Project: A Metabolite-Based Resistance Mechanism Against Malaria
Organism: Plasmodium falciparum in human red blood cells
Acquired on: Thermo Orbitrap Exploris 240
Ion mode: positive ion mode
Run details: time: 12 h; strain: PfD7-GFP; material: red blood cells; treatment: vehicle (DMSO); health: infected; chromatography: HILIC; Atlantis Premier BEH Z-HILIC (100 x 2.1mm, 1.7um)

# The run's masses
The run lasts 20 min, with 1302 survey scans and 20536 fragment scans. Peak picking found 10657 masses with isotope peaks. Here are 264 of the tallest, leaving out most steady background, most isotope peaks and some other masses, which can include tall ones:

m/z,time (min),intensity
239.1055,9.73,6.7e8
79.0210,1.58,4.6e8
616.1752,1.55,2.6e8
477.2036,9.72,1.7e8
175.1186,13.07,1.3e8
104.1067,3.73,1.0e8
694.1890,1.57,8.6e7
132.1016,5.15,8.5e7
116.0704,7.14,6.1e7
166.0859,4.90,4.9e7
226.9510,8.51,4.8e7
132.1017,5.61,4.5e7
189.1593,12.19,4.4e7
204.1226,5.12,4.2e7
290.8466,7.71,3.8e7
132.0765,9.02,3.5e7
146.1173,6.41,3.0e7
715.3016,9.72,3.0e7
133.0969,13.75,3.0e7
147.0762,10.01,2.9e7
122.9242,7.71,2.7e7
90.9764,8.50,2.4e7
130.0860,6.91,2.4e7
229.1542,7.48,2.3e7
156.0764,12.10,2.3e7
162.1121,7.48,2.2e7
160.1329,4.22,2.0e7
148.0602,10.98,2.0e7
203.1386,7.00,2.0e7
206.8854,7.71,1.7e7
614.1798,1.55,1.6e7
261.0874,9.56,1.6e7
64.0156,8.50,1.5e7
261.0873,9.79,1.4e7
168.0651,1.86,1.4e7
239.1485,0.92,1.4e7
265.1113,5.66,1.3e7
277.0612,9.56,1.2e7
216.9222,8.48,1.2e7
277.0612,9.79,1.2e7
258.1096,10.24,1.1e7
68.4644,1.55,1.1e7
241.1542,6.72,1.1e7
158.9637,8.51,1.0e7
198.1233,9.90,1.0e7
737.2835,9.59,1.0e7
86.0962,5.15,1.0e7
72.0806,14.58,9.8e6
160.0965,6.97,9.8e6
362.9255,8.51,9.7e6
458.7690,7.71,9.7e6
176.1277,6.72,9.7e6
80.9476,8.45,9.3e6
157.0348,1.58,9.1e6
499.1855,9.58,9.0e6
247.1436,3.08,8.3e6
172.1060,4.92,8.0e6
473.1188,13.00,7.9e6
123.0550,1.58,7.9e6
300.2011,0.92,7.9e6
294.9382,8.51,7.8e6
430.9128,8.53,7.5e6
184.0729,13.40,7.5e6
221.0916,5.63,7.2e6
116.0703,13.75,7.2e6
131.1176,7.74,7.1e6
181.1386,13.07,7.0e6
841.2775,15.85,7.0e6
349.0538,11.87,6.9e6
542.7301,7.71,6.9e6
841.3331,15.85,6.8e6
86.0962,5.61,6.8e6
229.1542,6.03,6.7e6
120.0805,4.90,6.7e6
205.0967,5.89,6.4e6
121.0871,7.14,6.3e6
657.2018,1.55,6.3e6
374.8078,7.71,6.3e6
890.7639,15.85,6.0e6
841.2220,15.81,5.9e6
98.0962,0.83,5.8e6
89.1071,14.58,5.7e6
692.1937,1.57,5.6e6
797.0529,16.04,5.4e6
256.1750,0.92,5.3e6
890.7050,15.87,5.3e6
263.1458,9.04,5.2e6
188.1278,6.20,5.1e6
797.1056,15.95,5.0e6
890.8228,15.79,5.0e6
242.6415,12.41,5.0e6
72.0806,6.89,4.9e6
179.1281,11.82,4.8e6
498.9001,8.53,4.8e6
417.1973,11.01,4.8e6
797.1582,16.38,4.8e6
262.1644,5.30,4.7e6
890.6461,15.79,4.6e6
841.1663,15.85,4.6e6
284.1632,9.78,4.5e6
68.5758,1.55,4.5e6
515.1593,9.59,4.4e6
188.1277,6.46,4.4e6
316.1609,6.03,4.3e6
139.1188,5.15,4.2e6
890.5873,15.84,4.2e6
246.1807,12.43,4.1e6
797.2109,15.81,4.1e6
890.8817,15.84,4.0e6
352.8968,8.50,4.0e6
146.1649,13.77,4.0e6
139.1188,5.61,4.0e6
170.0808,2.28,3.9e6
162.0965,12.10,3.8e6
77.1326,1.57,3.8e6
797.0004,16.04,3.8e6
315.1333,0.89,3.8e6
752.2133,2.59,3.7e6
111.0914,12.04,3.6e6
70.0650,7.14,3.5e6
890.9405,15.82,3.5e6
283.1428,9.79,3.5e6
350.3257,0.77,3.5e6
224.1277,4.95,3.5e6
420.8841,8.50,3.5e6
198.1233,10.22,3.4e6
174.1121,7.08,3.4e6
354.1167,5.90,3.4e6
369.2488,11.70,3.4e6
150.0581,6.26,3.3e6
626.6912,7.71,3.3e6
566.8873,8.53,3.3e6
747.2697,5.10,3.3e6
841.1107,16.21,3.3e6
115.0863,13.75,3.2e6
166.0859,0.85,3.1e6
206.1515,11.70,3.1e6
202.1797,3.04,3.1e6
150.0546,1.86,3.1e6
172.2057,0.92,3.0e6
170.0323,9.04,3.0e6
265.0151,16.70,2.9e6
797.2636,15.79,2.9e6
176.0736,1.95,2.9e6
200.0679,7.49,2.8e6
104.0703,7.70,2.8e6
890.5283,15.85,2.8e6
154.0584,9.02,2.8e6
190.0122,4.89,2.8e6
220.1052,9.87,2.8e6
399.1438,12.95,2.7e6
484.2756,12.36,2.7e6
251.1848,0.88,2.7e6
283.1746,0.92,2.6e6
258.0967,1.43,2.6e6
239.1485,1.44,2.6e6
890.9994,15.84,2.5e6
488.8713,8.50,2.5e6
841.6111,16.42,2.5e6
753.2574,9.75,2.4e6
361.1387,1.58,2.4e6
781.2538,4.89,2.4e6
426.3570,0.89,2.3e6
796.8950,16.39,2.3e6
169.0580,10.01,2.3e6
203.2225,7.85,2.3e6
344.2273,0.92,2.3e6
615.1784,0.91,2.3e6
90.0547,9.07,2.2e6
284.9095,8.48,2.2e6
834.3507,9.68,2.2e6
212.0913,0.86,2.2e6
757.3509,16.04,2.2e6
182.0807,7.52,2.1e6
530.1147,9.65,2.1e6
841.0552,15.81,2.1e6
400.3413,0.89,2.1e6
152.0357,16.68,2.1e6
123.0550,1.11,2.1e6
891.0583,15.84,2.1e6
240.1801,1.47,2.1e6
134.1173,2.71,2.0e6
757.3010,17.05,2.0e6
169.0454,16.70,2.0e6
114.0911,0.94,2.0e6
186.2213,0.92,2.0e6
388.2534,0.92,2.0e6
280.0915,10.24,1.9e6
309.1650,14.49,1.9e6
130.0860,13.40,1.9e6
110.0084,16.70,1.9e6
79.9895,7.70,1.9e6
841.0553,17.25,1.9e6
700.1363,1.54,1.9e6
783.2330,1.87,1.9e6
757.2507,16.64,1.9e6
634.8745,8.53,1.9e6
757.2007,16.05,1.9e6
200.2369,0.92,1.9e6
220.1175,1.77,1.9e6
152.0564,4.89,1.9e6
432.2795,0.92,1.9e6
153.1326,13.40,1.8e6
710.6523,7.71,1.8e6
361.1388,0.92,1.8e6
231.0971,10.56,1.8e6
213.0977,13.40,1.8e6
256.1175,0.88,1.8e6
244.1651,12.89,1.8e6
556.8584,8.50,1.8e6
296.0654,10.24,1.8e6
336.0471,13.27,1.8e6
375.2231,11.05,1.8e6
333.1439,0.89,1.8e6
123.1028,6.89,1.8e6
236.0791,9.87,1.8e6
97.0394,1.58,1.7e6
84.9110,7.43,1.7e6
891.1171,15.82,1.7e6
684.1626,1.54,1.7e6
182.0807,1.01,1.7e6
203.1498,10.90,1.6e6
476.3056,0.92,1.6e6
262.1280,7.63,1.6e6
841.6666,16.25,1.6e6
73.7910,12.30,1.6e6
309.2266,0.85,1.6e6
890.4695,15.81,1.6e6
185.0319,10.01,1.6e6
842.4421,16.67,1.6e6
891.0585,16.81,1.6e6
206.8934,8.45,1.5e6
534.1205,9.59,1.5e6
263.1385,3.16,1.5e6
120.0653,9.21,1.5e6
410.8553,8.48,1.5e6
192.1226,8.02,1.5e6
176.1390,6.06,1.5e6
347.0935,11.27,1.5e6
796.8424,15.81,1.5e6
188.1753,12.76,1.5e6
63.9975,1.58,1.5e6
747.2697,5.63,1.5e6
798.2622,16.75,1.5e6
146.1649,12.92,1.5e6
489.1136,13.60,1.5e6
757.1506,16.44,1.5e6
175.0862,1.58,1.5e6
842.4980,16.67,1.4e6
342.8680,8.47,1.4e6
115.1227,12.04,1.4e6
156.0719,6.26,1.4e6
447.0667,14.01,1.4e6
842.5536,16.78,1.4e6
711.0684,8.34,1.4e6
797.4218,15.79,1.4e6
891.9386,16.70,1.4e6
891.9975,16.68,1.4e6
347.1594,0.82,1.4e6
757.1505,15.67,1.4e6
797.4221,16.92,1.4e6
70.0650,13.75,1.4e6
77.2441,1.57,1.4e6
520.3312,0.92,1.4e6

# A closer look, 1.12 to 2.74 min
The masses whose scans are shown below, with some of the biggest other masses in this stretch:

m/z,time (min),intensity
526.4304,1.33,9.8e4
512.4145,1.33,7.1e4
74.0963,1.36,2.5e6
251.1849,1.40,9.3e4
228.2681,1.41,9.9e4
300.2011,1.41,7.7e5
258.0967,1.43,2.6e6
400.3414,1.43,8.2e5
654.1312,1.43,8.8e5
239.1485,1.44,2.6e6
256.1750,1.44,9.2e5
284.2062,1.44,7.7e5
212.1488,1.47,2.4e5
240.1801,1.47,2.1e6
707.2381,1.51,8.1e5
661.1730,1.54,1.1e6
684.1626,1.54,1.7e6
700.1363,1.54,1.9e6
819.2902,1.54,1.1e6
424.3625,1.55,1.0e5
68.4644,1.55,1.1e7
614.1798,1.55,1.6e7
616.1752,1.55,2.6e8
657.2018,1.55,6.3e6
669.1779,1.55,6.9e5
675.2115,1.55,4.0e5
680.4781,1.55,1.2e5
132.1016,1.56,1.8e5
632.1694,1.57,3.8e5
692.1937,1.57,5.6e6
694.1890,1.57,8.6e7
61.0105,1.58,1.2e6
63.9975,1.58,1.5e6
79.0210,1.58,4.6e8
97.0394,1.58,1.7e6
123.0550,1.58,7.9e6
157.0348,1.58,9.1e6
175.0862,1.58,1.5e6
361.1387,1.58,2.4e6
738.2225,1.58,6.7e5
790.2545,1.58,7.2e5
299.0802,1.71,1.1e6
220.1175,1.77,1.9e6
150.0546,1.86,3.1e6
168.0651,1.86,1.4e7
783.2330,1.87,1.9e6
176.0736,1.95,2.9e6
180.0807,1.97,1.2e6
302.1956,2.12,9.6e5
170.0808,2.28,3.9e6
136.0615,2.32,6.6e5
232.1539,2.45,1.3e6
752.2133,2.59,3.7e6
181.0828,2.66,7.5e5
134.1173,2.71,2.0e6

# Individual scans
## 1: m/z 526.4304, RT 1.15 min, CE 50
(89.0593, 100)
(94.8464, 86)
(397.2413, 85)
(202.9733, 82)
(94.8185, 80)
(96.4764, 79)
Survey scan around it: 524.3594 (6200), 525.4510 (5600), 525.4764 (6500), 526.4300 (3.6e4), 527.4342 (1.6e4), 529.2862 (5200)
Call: Tentative composition C27H60NO8+. This scan alone may not settle the call. Much of the strong signal is not assigned to this ion.

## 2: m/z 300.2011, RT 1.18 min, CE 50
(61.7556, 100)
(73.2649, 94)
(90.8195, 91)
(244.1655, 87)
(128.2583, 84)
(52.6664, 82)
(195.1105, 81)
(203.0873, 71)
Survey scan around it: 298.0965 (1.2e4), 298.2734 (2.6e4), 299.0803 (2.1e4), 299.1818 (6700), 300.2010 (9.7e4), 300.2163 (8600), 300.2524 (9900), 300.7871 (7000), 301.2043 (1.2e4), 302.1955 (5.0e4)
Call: Ion formula C12H30NO7+; adduct and structure open. This scan alone may not settle the call. Much of the strong signal is not assigned to this ion.

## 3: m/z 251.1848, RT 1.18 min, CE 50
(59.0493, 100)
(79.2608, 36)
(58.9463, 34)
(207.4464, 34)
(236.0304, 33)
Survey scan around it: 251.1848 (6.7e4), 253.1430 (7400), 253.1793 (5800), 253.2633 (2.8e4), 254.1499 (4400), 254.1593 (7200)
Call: Tentative composition C12H27O5+. Much of the strong signal is not assigned to this ion.

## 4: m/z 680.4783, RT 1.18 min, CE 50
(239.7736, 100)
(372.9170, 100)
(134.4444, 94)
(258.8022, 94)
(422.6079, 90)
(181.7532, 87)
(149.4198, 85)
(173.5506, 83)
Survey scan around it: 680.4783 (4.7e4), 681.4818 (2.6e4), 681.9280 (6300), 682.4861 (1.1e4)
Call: Tentative composition C42H67NO4P+. This ion alone may not settle the call. Much of the strong signal is not assigned to this ion.

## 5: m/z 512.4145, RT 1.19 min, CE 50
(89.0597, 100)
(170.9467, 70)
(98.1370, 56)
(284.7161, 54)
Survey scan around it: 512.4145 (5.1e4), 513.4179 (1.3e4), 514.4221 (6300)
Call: Tentative composition C26H58NO8+. Much of the strong signal is not assigned to this ion.

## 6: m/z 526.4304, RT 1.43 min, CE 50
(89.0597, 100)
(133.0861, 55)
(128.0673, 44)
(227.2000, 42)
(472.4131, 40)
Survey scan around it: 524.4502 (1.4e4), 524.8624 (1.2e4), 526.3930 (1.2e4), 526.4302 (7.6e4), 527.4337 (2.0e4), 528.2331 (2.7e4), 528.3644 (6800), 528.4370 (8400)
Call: Tentative composition C27H60NO8+. This scan alone may not settle the call. Estimated probability 0.70.
Assigned peaks: m/z 227.2000 C14H27O2+

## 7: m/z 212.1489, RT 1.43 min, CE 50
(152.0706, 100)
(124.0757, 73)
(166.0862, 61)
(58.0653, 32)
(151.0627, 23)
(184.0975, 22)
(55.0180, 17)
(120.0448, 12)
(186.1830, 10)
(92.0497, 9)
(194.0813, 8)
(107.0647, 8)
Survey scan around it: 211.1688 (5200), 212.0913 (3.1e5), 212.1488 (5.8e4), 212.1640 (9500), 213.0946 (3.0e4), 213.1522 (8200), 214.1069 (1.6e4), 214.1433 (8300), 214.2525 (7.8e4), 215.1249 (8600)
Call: Tentative composition C8H22NO5+. This scan alone may not settle the call. Much of the strong signal is not assigned to this ion. The spectrum may be mixed.

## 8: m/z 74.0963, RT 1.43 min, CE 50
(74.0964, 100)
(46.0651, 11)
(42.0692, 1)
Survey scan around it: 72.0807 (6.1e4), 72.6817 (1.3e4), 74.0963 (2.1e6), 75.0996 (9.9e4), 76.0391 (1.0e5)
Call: Ion formula C4H12N+; adduct and structure open. Estimated probability 0.98. Class: Organonitrogen compounds. This scan alone may not settle the call.
Assigned peaks: m/z 46.0651 C2H8N+ | m/z 74.0964 C4H12N+ precursor

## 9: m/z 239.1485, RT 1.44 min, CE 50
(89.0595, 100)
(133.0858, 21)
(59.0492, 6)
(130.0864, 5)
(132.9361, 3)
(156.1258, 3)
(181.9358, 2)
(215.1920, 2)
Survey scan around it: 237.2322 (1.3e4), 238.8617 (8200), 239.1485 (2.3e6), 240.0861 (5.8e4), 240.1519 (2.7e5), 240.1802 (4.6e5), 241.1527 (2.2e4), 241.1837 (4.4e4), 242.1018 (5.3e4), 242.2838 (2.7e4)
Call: [M+H]+ of C10H22O6, probably pentaethylene glycol, OCCOCCOCCOCCOCCO. Estimated probability 0.88. Class: Organooxygen compounds.
Assigned peaks: m/z 59.0492 C3H7O+ | m/z 89.0595 C4H9O2+ | m/z 133.0858 C6H13O3+
Possible structures for C10H22O6 [M+H]+ (probability): pentaethylene glycol, OCCOCCOCCOCCOCCO, p=0.88 | other, p=0.12

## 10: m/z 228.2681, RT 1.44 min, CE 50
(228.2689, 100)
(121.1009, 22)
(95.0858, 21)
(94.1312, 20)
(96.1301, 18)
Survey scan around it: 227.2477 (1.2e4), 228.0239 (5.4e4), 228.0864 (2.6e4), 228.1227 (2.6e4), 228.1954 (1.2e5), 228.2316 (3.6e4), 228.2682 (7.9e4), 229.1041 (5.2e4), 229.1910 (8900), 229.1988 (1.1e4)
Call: Ion formula C15H34N+; adduct and structure open. The spectrum may be mixed.

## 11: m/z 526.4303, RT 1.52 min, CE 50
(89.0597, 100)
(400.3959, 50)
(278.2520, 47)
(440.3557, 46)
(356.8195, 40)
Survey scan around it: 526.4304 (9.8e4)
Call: Tentative composition C27H60NO8+. This scan alone may not settle the call.

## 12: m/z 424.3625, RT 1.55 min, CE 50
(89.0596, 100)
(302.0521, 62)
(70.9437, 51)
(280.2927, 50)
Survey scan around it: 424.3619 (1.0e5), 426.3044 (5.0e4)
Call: [M+NH4]+ of C22H46O6; a weak lead is Laureth-5, CCCCCCCCCCCCOCCOCCOCCOCCOCCO or something close to it. Much of the strong signal is not assigned to this ion.

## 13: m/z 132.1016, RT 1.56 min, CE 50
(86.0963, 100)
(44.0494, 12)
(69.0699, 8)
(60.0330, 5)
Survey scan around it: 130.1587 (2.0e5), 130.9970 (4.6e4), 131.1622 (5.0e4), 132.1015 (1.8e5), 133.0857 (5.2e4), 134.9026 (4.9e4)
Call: Likely Leucine, CC(C)CC(N)C(=O)O or a close isomer (C6H13NO2, [M+H]+). Estimated probability 0.82. Class: Carboxylic acids and derivatives.
Assigned peaks: m/z 44.0494 C2H6N+ | m/z 69.0699 C5H9+ | m/z 86.0963 C5H12N+

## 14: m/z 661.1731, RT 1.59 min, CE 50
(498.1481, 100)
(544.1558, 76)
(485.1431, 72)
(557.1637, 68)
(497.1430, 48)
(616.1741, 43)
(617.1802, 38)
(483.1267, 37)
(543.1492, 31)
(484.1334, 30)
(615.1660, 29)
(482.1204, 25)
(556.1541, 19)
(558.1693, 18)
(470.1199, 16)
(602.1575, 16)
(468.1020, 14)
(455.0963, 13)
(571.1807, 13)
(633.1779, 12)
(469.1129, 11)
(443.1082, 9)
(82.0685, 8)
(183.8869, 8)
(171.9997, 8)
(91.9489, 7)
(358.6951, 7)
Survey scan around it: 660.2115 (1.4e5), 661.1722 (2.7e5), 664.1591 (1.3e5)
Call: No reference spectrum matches. No confident formula. Precursor loses CO to 633.1779, C6H8O6 to 485.1431.

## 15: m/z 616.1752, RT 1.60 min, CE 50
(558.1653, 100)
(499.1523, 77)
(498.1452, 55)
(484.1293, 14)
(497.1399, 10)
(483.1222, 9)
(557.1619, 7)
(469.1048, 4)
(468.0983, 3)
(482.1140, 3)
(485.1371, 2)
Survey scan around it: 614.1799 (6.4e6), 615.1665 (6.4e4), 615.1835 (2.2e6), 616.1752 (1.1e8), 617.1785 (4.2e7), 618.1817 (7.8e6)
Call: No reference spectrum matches. Formula candidates: C35H29F3NO4S+, score 0.26.

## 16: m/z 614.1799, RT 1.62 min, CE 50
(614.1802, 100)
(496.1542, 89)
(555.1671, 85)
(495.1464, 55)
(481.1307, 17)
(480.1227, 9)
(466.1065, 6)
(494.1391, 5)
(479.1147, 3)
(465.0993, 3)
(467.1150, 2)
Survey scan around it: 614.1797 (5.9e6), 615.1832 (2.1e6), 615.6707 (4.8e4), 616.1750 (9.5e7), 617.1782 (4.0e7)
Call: Tentatively 5'-Methylthioinosine, CSCC1OC(n2cnc3c(=O)[nH]cnc32)C(O)C1O (C11H14N4O4S, [2M+NH4]+). This ion alone may not settle the call. Estimated probability 0.53.
Assigned peaks: m/z 480.1227 C17H22N9O4S2+ | m/z 481.1307 C19H25N6O5S2+ | m/z 494.1391 C18H24N9O4S2+ | m/z 495.1464 C20H27N6O5S2+ | m/z 496.1542 C18H26N9O4S2+ | m/z 614.1802 C22H32N9O8S2+ precursor

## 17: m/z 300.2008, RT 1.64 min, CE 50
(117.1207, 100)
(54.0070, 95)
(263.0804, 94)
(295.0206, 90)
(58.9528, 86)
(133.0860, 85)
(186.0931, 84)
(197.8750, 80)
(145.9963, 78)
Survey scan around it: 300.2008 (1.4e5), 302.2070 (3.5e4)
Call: Ion formula C12H30NO7+; adduct and structure open. This scan alone may not settle the call. Much of the strong signal is not assigned to this ion.

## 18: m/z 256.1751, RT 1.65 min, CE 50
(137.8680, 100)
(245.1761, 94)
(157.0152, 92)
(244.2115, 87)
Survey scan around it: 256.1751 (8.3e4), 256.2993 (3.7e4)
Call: Tentative composition C10H26NO6+. This scan alone may not settle the call. Much of the strong signal is not assigned to this ion.

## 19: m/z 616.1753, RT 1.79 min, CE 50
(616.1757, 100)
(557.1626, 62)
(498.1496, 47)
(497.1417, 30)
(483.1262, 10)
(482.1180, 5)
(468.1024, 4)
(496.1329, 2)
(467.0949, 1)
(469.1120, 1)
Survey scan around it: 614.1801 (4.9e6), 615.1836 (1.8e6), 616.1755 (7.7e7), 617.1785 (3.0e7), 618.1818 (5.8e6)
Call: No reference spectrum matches. Formula candidates: C28H30N3O13+, score 0.09.

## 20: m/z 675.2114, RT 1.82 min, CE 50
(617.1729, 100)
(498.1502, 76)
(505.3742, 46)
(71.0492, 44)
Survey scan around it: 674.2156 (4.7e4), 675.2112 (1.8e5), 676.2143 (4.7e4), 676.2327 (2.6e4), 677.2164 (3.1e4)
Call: Tentative composition C29H39O18+.

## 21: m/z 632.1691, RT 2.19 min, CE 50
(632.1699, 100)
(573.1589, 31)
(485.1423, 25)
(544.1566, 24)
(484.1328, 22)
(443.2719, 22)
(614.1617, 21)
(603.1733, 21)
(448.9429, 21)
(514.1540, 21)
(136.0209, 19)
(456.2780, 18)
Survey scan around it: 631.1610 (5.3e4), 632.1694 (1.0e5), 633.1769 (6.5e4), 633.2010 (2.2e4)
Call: Precursor ion composition C30H27FN7O6S+; no structure assigned.
Assigned peaks: m/z 136.0209 C7H6NS+ | m/z 614.1617 C30H25FN7O5S+ | m/z 632.1699 C30H27FN7O6S+ precursor

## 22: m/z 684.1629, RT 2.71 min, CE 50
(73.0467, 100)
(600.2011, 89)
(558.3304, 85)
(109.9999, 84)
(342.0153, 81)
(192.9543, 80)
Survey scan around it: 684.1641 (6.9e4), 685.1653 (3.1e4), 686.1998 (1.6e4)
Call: Likely siloxane background ion. This scan alone may not settle the call. Estimated probability 0.93.

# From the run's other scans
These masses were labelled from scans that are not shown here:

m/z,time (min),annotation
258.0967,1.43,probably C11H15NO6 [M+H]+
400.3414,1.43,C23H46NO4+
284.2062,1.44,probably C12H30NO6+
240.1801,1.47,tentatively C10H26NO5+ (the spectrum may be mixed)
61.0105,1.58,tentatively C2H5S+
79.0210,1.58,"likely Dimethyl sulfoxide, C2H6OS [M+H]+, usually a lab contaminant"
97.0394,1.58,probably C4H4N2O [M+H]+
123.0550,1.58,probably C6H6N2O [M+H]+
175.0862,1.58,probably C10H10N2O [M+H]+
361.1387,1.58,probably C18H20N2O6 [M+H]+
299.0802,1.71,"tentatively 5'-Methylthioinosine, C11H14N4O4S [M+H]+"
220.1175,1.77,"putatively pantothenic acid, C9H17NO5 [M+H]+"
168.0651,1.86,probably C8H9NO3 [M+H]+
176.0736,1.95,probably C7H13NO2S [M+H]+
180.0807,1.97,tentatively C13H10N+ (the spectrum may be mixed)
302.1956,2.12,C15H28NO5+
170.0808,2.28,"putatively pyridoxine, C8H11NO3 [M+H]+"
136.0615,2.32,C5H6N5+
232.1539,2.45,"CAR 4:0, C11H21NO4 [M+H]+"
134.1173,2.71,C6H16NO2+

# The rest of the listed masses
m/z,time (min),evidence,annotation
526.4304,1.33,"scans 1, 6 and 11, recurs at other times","tentatively C27H60NO8+ (the spectrum may be mixed) (perhaps background, or a peak's tail)"
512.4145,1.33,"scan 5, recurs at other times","tentatively C26H58NO8+ (the spectrum may be mixed) (perhaps background, or a peak's tail)"
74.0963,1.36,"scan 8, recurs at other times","probably C4H12N+ (perhaps background, or a peak's tail)"
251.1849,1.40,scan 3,tentatively C12H27O5+ (the spectrum may be mixed)
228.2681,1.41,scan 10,probably C15H34N+ (the spectrum may be mixed)
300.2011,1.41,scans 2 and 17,"probably C12H30NO7+ (the spectrum may be mixed), in a PEG-type series, so probably a contaminant"
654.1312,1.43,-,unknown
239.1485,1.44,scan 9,"likely pentaethylene glycol, C10H22O6 [M+H]+, usually a lab contaminant"
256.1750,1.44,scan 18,"tentatively C10H26NO6+ (the spectrum may be mixed), in a PEG-type series, so probably a contaminant"
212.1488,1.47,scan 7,"tentatively C8H22NO5+ (the spectrum may be mixed), in a PEG-type series, so probably a contaminant"
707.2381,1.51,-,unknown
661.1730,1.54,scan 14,unknown
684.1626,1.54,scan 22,probably a siloxane background ion
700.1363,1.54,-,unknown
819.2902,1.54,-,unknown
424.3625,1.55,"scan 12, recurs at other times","tentatively Laureth-5 or an isomer, C22H46O6 [M+NH4]+ (the spectrum may be mixed), usually a lab contaminant (perhaps background, or a peak's tail)"
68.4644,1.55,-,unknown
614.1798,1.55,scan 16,"tentatively 5'-Methylthioinosine, C11H14N4O4S [2M+NH4]+"
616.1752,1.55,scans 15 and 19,unknown
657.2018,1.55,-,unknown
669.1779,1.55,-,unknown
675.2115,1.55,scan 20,tentatively C29H39O18+
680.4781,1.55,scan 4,tentatively C42H67NO4P+ (the spectrum may be mixed)
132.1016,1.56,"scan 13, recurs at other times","likely Leucine or an isomer, C6H13NO2 [M+H]+ (perhaps background, or a peak's tail)"
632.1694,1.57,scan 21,C30H27FN7O6S+
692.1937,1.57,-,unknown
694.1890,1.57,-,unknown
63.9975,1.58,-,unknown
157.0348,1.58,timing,"probably [2M+H]+ of the molecule that gives 79.0210 (likely Dimethyl sulfoxide), usually a lab contaminant"
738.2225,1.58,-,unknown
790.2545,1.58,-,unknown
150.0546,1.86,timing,probably [M+H-H2O]+ of the molecule that gives 168.0651 (C8H9NO3)
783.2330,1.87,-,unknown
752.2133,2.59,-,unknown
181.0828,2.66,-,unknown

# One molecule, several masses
- At 1.58 min, 2 masses probably come from one molecule, likely Dimethyl sulfoxide (C2H6OS), usually a lab contaminant: 79.0210 [M+H]+ and 157.0348 [2M+H]+.
- At 1.86 min, 2 masses probably come from one molecule, C8H9NO3: 168.0651 [M+H]+ and 150.0546 [M+H-H2O]+.